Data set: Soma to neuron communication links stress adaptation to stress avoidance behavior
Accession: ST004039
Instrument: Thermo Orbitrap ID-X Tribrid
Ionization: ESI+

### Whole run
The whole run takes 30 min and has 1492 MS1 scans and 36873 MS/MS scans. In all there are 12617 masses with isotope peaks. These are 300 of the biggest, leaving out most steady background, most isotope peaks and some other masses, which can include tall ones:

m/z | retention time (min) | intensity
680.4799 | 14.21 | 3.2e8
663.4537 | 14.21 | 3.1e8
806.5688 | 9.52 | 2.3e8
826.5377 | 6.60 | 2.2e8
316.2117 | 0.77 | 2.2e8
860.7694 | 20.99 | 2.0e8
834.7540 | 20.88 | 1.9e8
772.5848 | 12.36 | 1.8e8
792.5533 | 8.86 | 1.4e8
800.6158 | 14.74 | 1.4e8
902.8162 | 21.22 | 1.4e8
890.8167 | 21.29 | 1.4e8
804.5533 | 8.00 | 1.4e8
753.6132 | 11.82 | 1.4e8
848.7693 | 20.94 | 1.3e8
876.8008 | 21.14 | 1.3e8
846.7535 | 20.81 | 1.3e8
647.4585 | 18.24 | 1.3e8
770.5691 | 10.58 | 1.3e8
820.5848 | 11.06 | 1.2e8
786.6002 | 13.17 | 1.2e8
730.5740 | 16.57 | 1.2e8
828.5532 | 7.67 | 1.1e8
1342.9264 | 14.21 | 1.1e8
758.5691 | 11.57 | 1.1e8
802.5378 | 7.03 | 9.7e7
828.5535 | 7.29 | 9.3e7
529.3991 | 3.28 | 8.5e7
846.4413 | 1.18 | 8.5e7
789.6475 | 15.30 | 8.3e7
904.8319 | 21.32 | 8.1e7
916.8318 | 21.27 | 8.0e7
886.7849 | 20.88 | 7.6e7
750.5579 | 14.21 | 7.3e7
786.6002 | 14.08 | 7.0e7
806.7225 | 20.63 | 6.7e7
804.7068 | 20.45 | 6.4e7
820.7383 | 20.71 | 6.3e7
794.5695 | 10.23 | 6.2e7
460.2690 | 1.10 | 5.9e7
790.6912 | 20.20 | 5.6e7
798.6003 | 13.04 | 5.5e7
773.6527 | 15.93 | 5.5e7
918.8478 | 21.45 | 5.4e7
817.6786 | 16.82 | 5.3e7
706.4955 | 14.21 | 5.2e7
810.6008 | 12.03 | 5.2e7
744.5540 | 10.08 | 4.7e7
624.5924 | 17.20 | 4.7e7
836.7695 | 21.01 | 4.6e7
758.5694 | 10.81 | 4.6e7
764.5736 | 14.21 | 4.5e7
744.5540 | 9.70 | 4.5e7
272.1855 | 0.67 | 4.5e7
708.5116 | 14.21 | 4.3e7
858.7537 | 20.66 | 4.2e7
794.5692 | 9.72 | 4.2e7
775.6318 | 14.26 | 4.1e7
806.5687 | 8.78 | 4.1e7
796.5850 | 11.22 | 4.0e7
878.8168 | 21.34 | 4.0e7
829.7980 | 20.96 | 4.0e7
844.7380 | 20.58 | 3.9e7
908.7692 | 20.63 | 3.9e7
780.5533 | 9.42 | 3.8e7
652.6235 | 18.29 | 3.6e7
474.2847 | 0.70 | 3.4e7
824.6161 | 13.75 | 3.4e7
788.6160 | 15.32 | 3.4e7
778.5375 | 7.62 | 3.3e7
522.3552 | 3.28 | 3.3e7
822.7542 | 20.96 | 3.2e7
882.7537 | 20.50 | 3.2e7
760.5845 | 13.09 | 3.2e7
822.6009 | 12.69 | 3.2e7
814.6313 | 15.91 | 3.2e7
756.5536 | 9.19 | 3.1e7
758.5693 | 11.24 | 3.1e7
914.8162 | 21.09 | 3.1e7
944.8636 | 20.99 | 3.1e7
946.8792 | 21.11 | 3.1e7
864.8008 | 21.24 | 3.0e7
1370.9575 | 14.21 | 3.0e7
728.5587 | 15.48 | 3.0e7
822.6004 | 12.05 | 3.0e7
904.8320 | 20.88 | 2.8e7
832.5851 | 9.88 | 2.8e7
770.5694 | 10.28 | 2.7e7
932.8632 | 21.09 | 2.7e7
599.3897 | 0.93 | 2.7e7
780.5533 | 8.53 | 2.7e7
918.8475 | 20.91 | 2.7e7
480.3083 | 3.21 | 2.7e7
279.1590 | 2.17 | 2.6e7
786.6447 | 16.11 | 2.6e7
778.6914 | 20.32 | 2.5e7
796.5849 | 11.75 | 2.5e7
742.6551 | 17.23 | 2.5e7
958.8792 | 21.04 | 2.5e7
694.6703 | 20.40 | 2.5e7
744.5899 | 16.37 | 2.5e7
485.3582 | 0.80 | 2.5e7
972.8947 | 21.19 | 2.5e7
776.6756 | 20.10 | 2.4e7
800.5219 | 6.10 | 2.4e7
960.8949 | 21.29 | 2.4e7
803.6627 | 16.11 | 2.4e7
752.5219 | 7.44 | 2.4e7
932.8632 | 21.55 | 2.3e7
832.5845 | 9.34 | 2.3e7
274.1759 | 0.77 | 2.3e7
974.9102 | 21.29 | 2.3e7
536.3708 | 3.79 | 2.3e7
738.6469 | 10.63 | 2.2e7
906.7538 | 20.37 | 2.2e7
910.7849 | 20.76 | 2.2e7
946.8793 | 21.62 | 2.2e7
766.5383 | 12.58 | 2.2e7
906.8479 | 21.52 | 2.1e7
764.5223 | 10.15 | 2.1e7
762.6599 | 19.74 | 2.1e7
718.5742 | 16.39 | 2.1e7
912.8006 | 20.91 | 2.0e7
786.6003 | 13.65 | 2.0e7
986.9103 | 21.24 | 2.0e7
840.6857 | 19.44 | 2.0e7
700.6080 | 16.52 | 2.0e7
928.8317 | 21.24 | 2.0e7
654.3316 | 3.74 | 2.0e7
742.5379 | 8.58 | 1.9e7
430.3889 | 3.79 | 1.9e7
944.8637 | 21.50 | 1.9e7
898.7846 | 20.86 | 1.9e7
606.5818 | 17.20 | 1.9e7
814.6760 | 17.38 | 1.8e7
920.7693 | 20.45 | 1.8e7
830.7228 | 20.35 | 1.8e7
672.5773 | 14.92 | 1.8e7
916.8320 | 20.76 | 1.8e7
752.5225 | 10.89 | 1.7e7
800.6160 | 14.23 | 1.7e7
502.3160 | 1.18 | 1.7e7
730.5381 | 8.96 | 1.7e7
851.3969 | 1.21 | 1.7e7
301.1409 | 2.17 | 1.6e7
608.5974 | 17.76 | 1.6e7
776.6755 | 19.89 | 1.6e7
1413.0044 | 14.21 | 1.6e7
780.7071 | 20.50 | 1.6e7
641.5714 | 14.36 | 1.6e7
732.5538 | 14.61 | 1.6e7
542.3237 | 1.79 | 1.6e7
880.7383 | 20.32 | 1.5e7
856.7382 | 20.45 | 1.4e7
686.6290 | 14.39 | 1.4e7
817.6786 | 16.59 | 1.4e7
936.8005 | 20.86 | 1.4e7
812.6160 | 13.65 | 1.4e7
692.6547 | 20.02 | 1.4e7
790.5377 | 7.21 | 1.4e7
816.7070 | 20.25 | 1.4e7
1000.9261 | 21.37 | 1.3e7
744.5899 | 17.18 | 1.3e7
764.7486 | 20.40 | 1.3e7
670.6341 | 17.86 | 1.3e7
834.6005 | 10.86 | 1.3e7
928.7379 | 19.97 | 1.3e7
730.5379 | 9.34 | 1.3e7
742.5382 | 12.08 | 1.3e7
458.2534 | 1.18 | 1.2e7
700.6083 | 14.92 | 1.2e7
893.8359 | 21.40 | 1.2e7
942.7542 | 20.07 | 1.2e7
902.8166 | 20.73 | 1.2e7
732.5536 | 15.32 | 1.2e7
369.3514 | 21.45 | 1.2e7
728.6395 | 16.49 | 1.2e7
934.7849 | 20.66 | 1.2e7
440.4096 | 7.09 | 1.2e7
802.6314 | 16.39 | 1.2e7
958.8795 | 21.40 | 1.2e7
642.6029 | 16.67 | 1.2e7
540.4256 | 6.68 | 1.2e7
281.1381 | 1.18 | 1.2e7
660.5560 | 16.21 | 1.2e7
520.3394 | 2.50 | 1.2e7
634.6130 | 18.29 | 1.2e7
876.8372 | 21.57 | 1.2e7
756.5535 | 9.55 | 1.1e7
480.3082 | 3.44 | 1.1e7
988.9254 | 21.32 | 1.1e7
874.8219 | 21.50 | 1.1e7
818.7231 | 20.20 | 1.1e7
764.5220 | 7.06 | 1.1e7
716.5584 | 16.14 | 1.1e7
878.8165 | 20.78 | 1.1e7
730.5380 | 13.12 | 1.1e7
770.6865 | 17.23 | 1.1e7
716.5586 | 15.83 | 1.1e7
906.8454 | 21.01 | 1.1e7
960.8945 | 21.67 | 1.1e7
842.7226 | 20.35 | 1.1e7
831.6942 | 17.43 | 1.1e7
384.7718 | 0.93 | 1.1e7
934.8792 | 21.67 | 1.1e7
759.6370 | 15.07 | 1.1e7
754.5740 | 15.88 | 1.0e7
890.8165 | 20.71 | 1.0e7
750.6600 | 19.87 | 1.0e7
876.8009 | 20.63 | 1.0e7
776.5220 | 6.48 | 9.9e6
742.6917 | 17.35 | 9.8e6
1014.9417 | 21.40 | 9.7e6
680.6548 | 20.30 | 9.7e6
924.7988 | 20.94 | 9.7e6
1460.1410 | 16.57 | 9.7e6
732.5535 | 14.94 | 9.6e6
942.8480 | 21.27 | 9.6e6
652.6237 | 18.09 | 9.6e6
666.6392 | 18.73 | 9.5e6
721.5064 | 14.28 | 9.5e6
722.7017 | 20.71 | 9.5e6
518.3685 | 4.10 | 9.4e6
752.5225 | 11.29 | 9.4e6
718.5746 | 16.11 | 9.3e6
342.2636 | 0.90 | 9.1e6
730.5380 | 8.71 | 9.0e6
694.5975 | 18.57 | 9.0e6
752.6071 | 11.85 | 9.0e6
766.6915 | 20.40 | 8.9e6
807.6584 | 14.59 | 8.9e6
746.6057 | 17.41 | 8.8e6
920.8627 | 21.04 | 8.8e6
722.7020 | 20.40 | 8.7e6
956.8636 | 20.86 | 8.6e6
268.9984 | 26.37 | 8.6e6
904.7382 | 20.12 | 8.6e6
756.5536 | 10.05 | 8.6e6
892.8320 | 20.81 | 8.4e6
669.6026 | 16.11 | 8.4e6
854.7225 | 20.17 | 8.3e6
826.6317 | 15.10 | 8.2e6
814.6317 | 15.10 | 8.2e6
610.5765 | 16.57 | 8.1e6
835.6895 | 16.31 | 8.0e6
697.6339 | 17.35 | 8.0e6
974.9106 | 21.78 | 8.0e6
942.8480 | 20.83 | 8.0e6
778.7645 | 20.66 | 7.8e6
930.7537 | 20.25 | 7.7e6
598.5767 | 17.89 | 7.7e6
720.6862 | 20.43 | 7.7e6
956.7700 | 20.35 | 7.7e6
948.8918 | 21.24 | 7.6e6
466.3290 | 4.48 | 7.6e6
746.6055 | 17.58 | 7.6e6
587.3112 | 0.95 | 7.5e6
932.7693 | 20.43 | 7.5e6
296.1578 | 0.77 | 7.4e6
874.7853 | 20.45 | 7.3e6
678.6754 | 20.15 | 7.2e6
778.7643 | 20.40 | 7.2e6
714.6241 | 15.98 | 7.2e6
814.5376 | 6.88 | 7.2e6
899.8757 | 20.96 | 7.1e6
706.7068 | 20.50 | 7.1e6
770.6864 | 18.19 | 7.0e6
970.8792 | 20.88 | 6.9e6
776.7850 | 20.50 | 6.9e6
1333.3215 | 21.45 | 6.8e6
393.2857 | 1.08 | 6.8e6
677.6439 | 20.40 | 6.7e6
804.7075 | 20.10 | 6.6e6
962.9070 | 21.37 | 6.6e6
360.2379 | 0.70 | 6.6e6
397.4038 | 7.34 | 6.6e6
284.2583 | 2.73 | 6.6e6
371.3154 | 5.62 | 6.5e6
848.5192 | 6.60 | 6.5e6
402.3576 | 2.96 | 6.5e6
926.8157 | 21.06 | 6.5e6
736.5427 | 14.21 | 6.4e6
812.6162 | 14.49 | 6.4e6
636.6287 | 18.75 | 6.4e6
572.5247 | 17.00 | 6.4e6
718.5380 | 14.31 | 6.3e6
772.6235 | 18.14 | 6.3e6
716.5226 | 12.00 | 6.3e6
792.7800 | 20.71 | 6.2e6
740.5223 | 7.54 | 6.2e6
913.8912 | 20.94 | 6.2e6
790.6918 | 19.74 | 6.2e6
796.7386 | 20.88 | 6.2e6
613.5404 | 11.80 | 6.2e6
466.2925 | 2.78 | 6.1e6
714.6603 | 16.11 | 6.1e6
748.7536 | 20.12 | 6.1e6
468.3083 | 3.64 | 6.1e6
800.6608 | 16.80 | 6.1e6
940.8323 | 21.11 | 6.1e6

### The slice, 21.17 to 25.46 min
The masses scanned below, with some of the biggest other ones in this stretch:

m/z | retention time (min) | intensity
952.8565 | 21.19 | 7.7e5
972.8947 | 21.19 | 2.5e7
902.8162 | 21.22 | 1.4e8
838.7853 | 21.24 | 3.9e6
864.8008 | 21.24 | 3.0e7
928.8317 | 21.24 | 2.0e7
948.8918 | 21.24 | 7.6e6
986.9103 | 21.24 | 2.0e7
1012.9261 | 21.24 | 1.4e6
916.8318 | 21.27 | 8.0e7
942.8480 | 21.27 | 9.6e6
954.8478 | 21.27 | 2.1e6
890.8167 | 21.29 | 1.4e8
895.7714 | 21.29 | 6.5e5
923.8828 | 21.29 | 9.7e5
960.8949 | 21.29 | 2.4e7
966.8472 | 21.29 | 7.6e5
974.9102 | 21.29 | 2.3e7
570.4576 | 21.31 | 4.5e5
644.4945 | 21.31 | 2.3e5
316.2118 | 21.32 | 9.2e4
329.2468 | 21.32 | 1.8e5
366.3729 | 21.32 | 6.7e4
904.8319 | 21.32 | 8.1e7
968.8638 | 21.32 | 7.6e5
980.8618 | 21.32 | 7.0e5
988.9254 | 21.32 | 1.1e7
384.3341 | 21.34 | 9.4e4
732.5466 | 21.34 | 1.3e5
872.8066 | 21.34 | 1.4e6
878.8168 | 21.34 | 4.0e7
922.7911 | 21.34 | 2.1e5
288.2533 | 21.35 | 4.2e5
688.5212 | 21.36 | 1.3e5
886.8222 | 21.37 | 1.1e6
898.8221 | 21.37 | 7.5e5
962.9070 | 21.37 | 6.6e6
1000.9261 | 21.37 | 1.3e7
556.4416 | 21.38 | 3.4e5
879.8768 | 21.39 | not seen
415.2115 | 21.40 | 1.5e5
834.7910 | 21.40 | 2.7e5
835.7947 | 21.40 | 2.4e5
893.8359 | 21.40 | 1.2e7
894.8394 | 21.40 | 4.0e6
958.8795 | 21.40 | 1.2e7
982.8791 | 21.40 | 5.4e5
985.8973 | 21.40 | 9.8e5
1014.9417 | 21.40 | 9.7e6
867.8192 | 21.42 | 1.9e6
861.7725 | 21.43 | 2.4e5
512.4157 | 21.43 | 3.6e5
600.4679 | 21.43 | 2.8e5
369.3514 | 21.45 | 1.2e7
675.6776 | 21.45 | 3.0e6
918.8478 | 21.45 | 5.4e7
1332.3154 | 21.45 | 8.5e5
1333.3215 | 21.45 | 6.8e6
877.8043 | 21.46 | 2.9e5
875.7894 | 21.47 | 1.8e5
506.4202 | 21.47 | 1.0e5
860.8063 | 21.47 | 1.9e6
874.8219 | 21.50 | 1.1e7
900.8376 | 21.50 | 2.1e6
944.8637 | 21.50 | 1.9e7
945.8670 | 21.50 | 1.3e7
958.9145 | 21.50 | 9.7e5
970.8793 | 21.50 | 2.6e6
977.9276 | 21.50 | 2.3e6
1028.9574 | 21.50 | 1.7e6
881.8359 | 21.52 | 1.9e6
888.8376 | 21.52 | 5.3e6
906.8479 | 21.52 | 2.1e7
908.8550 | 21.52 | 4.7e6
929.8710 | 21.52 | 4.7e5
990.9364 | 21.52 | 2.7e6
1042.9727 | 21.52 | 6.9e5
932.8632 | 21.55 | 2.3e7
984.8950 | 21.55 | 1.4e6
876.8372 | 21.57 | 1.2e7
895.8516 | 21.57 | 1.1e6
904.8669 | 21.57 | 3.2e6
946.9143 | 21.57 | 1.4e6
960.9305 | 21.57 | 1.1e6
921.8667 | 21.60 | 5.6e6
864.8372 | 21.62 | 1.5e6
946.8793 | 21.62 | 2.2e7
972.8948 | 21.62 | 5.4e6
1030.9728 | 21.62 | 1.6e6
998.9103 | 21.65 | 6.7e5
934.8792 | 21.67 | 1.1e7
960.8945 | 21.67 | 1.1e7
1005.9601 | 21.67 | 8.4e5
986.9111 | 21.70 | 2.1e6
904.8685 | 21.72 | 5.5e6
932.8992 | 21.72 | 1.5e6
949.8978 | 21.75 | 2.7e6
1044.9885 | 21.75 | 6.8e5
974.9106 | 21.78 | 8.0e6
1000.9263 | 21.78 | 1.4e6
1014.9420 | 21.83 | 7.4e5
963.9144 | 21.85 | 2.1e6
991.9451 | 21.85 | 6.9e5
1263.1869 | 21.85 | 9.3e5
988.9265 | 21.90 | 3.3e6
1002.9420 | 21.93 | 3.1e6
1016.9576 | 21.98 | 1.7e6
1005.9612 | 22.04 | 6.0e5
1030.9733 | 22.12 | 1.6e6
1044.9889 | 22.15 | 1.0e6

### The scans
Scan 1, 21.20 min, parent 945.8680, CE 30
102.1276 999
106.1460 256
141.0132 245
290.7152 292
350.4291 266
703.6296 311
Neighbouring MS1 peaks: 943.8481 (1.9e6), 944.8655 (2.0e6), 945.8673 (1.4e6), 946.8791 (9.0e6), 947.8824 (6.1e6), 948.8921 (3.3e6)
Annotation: Tentative composition C60H114NO6+. The selected precursor is its M+1 isotope peak.

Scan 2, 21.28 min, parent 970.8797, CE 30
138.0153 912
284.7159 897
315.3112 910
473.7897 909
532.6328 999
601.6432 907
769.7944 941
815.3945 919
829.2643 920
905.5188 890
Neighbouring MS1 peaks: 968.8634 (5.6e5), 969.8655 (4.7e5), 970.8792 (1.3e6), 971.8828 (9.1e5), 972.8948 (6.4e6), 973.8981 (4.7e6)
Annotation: Tentative composition C62H116NO6+. Much of the strong signal is not assigned to this ion.

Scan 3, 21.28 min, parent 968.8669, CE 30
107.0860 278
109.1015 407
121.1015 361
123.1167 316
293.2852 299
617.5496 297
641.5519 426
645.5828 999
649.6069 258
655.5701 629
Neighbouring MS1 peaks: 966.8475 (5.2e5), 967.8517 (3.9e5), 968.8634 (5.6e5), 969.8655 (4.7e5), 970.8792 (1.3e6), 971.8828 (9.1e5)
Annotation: Tentative composition C62H114NO6+.

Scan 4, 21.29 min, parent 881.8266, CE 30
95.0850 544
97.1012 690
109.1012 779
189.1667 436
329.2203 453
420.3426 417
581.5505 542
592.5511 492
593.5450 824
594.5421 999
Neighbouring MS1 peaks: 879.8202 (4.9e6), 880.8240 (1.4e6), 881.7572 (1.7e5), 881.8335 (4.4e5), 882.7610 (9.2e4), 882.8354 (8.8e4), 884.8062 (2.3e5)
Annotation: The ion is C54H109N2O6+. Another ion of the same compound would help confirm this.
Annotated peaks:
- 581.5505 = C37H73O4+
- 109.1012 = C8H13+
- 97.1012 = C7H13+
- 95.0850 = C7H11+

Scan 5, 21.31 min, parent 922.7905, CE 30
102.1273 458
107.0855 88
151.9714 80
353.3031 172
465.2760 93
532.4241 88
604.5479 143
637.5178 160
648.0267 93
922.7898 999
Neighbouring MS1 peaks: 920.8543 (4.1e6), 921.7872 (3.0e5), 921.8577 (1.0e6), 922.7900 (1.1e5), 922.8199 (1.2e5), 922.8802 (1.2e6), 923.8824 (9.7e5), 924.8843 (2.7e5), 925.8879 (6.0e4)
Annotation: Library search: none. No formula scored well. By mass alone: 107.0855 C8H11+, 102.1273 C6H16N+. The spectrum may be mixed.

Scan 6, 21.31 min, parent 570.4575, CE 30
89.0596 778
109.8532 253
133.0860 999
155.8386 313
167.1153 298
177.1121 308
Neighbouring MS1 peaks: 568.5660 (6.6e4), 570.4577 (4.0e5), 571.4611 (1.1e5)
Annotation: C29H64NO9+; most likely C29H60O9 as [M+NH4]+. No structure assigned.
Annotated peaks:
- 177.1121 = C8H17O4+
- 133.0860 = C6H13O3+
- 89.0596 = C4H9O2+

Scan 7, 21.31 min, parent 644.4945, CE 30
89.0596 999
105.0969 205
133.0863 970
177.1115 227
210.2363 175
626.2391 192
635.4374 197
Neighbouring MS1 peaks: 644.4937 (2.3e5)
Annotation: Tentatively CCCCCCCCCCCCOCCOCCOCCOCCOCCOCCOCCOCCOCCOCCO or a related isomer (C32H66O11, [M+NH4]+).
Annotated peaks:
- 177.1115 = C8H17O4+
- 133.0863 = C6H13O3+
- 89.0596 = C4H9O2+

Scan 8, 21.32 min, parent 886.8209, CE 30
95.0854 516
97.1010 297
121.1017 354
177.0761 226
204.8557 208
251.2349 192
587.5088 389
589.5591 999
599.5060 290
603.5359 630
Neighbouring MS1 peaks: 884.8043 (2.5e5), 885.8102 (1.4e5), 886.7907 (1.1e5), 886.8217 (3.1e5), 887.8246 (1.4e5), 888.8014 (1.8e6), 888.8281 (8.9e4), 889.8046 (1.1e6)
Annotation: Tentative composition C57H108NO5+.

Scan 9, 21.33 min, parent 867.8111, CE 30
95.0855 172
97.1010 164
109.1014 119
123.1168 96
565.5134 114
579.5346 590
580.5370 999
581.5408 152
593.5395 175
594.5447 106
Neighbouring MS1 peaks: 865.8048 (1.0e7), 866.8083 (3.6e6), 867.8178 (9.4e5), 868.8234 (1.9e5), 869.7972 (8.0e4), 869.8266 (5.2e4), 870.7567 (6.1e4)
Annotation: Tentative composition C53H107N2O6+.

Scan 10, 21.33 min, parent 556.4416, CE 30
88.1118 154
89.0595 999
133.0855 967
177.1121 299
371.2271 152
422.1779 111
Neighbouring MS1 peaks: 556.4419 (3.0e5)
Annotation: Likely Octaethylene glycol monododecyl ether, CCCCCCCCCCCCOCCOCCOCCOCCOCCOCCOCCOCCO or a close isomer (C28H58O9, [M+NH4]+).
Annotated peaks:
- 371.2271 = C16H35O9+
- 177.1121 = C8H17O4+
- 133.0855 = C6H13O3+
- 89.0595 = C4H9O2+

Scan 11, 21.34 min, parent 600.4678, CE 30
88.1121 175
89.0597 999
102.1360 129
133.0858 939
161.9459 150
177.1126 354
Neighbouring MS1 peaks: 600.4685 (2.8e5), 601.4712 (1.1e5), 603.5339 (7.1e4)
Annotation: Likely Polidocanol, CCCCCCCCCCCCOCCOCCOCCOCCOCCOCCOCCOCCOCCO or a close isomer (C30H62O10, [M+NH4]+).
Annotated peaks:
- 177.1126 = C8H17O4+
- 133.0858 = C6H13O3+
- 89.0597 = C4H9O2+

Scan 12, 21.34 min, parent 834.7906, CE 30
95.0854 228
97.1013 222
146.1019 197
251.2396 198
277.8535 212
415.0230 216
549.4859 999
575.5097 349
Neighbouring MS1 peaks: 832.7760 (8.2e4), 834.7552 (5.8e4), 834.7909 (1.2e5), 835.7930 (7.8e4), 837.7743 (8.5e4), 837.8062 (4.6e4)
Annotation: C53H104NO5+; most likely C53H100O5 as [M+NH4]+. No structure assigned.
Annotated peaks:
- 549.4859 = C35H65O4+
- 97.1013 = C7H13+
- 95.0854 = C7H11+

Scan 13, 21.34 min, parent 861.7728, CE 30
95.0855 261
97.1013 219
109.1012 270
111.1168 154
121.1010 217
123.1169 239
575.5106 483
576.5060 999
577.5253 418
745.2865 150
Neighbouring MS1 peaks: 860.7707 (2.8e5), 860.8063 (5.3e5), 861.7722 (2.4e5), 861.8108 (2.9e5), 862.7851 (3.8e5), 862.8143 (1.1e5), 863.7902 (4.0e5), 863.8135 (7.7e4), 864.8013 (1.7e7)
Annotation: The ion is C54H102NO6+. The selected precursor is its M+1 isotope peak. The spectrum may be mixed.

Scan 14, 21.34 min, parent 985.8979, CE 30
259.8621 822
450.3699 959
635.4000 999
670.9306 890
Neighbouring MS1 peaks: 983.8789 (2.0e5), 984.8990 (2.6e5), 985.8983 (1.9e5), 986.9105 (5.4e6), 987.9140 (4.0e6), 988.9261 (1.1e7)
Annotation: Tentative composition C63H118NO6+. The selected precursor is its M+1 isotope peak.

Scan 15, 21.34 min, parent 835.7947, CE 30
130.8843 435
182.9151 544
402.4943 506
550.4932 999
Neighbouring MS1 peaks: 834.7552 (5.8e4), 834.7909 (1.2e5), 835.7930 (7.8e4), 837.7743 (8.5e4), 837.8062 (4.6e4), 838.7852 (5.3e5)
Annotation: Tentative composition C53H104NO5+. The selected precursor is its M+1 isotope peak.

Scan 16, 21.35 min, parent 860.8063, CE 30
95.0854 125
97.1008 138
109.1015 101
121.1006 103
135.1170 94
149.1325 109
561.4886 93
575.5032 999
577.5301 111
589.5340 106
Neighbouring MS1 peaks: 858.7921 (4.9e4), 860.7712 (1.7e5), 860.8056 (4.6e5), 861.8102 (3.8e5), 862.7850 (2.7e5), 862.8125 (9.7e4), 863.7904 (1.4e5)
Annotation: C55H106NO5+; most likely C55H102O5 as [M+NH4]+. No structure assigned.
Annotated peaks:
- 575.5032 = C37H67O4+
- 149.1325 = C11H17+
- 135.1170 = C10H15+
- 121.1006 = C9H13+
- 109.1015 = C8H13+
- 97.1008 = C7H13+
- 95.0854 = C7H11+

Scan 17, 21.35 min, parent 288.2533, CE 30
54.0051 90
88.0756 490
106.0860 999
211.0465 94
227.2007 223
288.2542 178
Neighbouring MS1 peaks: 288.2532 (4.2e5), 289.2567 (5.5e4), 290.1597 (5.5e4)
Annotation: [M+H]+ of C16H33NO3: Lauryl diethanolamide, CCCCCCCCCCCC(=O)N(CCO)CCO, or an isomer much like it.
Ranked candidates for C16H33NO3 [M+H]+:
- Lauryl diethanolamide, CCCCCCCCCCCC(=O)N(CCO)CCO 0.16
- something else 0.84
Annotated peaks:
- 288.2542 = precursor
- 227.2007 = C14H27O2+ (loss of C2H7NO)
- 106.0860 = C4H12NO2+
- 88.0756 = C4H10NO+

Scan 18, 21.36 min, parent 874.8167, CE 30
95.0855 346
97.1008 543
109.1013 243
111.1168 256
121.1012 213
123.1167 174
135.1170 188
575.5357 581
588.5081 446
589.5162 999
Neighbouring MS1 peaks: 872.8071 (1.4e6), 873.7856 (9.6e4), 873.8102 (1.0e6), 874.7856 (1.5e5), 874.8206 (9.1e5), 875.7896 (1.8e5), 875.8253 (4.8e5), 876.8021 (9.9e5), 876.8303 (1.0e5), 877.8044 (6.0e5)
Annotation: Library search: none. No formula scored well. By mass alone: 135.1170 C10H15+, 123.1167 C9H15+, 121.1012 C9H13+, 111.1168 C8H15+, 109.1013 C8H13+, 97.1008 C7H13+, 95.0855 C7H11+.

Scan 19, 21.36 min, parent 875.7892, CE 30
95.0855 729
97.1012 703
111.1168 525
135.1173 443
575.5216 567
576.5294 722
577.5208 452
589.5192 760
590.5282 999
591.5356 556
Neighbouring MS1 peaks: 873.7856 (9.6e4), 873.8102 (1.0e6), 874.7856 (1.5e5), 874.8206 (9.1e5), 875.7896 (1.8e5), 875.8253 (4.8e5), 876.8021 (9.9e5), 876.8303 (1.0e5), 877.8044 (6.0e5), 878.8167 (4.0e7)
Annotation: The ion is C55H104NO6+. The selected precursor is its M+1 isotope peak. The spectrum may be mixed.

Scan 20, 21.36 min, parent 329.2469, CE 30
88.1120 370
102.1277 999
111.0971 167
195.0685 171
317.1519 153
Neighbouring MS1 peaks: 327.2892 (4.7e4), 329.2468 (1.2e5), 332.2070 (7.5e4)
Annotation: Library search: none. No formula scored well. By mass alone: 102.1277 C6H16N+, 88.1120 C5H14N+.

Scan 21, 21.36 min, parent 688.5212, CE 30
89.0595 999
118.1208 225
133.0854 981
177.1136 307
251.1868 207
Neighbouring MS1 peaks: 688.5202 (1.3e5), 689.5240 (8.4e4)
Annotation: The ion is C34H74NO12+.
Annotated peaks:
- 251.1868 = C15H25NO2+•
- 177.1136 = C11H15NO+•
- 133.0854 = C6H13O3+
- 89.0595 = C4H9O2+

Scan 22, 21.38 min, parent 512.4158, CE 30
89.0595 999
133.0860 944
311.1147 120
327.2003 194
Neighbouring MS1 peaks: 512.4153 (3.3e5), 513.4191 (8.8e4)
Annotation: C26H58NO8+; most likely C26H54O8 as [M+NH4]+. No structure assigned.
Annotated peaks:
- 327.2003 = C14H31O8+
- 133.0860 = C6H13O3+
- 89.0595 = C4H9O2+

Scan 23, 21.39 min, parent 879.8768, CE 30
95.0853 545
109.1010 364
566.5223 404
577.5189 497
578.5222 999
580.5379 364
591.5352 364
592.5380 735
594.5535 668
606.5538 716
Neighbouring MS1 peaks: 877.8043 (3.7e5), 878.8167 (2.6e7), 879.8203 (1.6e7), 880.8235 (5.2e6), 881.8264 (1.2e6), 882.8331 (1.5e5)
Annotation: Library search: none. No formula scored well. By mass alone: 109.1010 C8H13+, 95.0853 C7H11+.

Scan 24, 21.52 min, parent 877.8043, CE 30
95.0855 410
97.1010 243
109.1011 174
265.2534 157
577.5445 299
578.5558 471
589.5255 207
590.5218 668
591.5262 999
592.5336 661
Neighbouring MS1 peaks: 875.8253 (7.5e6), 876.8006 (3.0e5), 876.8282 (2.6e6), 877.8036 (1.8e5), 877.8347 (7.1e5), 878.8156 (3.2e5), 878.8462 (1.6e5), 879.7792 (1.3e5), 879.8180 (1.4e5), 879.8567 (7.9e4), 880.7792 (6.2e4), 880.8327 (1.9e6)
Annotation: The ion is C55H106NO6+. The selected precursor is its M+1 isotope peak. The spectrum may be mixed.

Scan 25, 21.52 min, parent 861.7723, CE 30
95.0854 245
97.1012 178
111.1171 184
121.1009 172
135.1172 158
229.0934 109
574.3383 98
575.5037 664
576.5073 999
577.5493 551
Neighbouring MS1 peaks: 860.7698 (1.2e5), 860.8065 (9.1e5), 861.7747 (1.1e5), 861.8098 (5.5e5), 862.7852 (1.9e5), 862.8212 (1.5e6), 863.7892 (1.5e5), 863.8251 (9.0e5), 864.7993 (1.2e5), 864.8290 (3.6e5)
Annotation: The ion is C54H102NO6+. Class: Glycerolipids. The selected precursor is its M+1 isotope peak. The spectrum may be mixed.

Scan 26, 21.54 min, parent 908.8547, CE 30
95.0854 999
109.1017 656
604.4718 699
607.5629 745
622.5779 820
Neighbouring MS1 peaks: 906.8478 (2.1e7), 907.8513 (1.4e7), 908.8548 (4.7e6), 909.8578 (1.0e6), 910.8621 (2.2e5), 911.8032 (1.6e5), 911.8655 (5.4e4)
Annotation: Tentative composition C57H112NO6+. The selected precursor is its M+2 isotope peak.

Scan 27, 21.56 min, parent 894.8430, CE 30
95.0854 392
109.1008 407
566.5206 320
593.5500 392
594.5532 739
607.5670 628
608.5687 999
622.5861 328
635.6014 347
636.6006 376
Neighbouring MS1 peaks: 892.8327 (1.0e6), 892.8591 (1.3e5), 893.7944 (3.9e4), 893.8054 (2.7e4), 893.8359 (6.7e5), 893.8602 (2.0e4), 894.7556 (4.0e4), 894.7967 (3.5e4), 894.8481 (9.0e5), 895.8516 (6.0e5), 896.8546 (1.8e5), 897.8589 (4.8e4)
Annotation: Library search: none. No formula scored well. By mass alone: 109.1008 C8H13+, 95.0854 C7H11+.

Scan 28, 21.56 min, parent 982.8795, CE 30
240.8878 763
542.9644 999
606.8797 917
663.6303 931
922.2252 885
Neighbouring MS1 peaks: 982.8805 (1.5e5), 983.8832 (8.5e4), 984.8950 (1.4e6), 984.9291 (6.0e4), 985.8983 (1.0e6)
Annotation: Tentative composition C63H116NO6+. Much of the strong signal is not assigned to this ion.

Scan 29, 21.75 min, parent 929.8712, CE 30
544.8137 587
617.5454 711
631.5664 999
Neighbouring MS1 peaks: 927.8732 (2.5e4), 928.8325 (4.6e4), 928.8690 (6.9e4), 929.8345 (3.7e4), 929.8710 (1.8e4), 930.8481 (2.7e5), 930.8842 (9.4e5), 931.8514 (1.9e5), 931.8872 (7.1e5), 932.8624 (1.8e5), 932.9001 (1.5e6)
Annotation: Tentative composition C60H114NO5+. The selected precursor is its M+1 isotope peak. The spectrum may be mixed.

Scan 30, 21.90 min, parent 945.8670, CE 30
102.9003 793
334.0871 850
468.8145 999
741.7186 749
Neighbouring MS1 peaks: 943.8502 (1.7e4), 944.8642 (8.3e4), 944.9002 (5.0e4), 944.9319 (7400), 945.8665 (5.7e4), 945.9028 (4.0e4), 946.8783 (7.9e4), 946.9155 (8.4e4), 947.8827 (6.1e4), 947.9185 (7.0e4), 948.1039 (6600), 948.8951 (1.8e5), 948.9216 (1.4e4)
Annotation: Tentative composition C60H114NO6+. The selected precursor is its M+1 isotope peak.

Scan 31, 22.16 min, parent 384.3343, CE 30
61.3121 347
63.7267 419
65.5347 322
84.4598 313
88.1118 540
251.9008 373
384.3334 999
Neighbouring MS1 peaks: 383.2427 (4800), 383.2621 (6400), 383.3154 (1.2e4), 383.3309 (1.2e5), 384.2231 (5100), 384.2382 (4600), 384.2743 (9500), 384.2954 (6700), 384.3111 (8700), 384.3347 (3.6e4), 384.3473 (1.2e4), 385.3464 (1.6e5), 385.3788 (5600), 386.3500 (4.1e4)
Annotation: Tentative composition C27H43O+. The selected precursor is its M+1 isotope peak. The spectrum may be mixed.

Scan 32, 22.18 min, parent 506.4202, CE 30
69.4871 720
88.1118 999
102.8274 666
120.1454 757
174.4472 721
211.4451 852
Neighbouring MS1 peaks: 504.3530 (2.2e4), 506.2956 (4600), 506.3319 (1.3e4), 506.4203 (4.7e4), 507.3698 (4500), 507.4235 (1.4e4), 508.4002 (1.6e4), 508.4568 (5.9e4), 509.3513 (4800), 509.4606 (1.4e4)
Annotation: Tentative composition C31H56NO4+. A better scan would help confirm this. Much of the strong signal is not assigned to this ion.

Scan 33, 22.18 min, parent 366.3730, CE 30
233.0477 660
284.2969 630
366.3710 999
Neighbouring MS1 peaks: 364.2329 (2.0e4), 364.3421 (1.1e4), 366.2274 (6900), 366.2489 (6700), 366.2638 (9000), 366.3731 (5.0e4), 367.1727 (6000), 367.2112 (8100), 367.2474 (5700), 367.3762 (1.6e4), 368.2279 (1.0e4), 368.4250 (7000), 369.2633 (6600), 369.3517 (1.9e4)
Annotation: Tentative composition C24H48NO+. A better scan would help confirm this.

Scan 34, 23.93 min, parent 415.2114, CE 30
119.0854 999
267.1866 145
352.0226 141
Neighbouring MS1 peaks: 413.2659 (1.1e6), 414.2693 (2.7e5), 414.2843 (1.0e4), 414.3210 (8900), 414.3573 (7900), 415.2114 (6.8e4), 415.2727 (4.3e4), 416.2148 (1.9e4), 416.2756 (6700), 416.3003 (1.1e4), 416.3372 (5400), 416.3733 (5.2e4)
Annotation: The ion is C24H31O6+.
Annotated peaks:
- 119.0854 = C9H11+

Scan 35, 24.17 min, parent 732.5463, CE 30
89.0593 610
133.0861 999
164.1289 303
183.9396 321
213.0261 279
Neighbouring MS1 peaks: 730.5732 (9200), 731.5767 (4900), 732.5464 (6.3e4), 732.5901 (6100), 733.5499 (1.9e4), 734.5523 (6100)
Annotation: Tentative composition C36H78NO13+.
Annotated peaks:
- 213.0261 = C8H7NO6+•
- 133.0861 = C6H13O3+
- 89.0593 = C4H9O2+

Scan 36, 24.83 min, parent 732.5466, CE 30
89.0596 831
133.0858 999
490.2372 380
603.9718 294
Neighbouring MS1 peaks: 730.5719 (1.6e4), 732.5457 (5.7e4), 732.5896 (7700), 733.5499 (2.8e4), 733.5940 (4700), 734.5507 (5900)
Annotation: Tentatively CCCCCCCCCCCCOCCOCCOCCOCCOCCOCCOCCOCCOCCOCCOCCOCCO or a related isomer (C36H74O13, [M+NH4]+).
Ranked candidates for C36H74O13 [M+NH4]+:
- CCCCCCCCCCCCOCCOCCOCCOCCOCCOCCOCCOCCOCCOCCOCCOCCO 0.37
- CCCCCCOCCOCCOCCOCCOCCOCCOCCOCCOCCOCCOCCOCCOCCCCCC 0.04
- CCCCCCCOCCOCCOCCOCCOCCOCCOCCOCCOCCOCCOCCOCCOCCCCC 0.03
- something else 0.56
Annotated peaks:
- 133.0858 = C6H13O3+
- 89.0596 = C4H9O2+

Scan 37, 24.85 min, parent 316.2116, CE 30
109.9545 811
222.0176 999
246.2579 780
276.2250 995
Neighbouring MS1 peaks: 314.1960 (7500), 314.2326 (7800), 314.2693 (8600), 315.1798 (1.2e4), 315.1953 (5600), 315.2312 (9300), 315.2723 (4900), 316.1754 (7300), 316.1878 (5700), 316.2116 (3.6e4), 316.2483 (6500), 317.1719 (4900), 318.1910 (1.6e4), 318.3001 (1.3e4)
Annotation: Tentative composition C16H30NO5+. Much of the strong signal is not assigned to this ion.

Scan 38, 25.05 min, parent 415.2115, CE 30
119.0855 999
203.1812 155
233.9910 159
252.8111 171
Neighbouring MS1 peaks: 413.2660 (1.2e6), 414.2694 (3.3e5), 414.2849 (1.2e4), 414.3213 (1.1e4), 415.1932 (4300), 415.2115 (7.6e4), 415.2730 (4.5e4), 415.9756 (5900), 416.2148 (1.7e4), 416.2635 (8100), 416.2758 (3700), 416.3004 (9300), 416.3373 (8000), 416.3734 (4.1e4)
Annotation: The ion is C24H31O6+.
Annotated peaks:
- 119.0855 = C9H11+

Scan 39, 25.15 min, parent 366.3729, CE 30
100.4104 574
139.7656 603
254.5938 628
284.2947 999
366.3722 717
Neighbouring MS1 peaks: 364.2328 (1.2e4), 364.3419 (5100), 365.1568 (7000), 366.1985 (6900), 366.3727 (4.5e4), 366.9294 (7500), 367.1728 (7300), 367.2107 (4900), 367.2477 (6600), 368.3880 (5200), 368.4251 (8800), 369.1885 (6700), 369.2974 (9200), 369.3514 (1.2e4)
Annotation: Tentative composition C24H48NO+. A better scan would help confirm this. Much of the strong signal is not assigned to this ion.

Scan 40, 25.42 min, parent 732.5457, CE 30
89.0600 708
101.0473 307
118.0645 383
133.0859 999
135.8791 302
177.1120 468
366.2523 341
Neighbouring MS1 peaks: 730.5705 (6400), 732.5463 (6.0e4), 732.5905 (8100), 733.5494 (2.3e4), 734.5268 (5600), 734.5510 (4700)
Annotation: The ion is C36H78NO13+.
Annotated peaks:
- 177.1120 = C8H17O4+
- 133.0859 = C6H13O3+
- 89.0600 = C4H9O2+

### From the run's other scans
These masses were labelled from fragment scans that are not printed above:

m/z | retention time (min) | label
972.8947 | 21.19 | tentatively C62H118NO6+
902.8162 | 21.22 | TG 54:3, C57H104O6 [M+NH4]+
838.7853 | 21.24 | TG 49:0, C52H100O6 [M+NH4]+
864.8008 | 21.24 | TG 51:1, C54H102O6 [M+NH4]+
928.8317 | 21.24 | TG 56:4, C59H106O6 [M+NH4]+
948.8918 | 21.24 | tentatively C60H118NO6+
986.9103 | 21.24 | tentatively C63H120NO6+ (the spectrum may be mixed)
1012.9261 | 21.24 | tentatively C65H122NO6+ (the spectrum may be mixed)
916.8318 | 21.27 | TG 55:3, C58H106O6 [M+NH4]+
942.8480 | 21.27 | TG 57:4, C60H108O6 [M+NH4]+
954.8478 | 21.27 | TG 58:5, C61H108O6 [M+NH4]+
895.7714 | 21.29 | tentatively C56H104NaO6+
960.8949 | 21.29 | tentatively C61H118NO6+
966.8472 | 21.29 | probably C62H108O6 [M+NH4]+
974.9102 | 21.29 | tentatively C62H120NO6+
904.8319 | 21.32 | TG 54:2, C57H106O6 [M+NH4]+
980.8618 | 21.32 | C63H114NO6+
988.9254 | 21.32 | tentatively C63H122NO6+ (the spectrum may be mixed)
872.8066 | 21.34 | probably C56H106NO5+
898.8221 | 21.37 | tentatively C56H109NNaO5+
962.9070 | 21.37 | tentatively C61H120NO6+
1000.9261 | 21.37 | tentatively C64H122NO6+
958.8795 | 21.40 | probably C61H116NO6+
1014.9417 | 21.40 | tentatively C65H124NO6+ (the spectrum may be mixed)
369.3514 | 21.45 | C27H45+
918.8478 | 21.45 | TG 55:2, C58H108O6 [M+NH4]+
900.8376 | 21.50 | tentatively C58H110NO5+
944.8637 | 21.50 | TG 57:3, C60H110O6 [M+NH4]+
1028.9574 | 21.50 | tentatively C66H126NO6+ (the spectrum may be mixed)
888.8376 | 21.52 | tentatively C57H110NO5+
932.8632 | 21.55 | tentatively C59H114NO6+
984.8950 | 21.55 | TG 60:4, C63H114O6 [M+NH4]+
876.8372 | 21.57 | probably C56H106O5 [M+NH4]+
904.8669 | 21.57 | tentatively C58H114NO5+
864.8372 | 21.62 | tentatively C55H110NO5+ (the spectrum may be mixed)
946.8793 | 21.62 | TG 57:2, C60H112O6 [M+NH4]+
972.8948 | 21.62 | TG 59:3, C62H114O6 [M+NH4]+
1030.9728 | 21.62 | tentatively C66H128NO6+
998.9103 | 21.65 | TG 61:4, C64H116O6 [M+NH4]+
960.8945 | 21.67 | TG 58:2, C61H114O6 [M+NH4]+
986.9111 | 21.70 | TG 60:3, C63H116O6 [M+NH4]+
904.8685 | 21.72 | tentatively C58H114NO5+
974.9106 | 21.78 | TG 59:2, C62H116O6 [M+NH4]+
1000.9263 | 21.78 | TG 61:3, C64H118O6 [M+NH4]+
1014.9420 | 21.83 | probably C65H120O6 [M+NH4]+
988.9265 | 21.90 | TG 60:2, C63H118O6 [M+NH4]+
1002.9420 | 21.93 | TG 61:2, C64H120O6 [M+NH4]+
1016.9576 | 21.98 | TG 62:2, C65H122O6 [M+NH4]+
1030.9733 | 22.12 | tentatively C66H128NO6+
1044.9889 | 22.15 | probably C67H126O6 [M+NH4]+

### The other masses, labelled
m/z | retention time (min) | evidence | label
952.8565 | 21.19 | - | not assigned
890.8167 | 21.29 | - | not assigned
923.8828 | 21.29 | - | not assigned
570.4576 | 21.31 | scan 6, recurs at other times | probably C29H60O9 [M+NH4]+ (perhaps background, or a peak's tail)
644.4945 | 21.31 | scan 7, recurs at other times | tentatively CCCCCCCCCCCCOCCOCCOCCOCCOCCOCCOCCOCCOCCOCCO or an isomer, C32H66O11 [M+NH4]+, usually a lab contaminant (perhaps background, or a peak's tail)
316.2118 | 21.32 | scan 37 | tentatively C16H30NO5+ (the spectrum may be mixed)
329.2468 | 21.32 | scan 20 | not assigned
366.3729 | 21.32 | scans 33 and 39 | tentatively C24H48NO+
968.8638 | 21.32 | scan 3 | tentatively C62H114NO6+
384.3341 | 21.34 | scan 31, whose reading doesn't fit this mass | not assigned
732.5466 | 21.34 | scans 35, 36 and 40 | tentatively CCCCCCCCCCCCOCCOCCOCCOCCOCCOCCOCCOCCOCCOCCOCCOCCO or an isomer, C36H74O13 [M+NH4]+, usually a lab contaminant
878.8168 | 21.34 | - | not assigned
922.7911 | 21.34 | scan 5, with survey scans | probably an isotope peak of 921.7870
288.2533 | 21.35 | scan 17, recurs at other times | Lauryl diethanolamide or an isomer, C16H33NO3 [M+H]+, usually a lab contaminant (perhaps background, or a peak's tail)
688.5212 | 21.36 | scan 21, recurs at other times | C34H74NO12+ (perhaps background, or a peak's tail)
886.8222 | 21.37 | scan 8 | tentatively C57H108NO5+
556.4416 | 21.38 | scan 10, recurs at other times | likely Octaethylene glycol monododecyl ether or an isomer, C28H58O9 [M+NH4]+, usually a lab contaminant (perhaps background, or a peak's tail)
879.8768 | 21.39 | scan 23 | not assigned
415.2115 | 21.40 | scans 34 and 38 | C24H31O6+
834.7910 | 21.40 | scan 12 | probably C53H100O5 [M+NH4]+
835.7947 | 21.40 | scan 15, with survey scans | probably an isotope peak of 834.7910
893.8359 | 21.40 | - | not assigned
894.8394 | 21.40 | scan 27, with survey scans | probably an isotope peak of 893.8359
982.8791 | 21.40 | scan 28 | tentatively C63H116NO6+ (the spectrum may be mixed)
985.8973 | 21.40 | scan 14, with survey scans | probably an isotope peak of 984.8949
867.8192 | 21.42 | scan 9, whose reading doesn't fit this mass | not assigned
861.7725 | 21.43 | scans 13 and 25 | perhaps an isotope peak of C54H102NO6+
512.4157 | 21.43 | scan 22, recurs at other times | probably C26H54O8 [M+NH4]+ (perhaps background, or a peak's tail)
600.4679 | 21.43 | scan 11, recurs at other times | likely Polidocanol or an isomer, C30H62O10 [M+NH4]+, usually a lab contaminant (perhaps background, or a peak's tail)
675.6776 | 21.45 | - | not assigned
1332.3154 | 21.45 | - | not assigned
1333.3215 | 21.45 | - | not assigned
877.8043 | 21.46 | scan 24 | perhaps an isotope peak of C55H106NO6+
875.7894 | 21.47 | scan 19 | perhaps an isotope peak of C55H104NO6+
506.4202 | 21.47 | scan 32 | tentatively C31H56NO4+ (the spectrum may be mixed)
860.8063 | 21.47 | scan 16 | probably C55H102O5 [M+NH4]+
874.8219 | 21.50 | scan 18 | not assigned
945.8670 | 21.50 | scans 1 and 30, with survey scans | probably an isotope peak of 944.8637
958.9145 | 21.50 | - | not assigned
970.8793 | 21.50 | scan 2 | tentatively C62H116NO6+ (the spectrum may be mixed)
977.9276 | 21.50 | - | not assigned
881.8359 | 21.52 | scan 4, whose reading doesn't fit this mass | not assigned
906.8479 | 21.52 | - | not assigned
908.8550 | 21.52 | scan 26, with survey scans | probably an isotope peak of 906.8479
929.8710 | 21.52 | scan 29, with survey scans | probably an isotope peak of 928.8686
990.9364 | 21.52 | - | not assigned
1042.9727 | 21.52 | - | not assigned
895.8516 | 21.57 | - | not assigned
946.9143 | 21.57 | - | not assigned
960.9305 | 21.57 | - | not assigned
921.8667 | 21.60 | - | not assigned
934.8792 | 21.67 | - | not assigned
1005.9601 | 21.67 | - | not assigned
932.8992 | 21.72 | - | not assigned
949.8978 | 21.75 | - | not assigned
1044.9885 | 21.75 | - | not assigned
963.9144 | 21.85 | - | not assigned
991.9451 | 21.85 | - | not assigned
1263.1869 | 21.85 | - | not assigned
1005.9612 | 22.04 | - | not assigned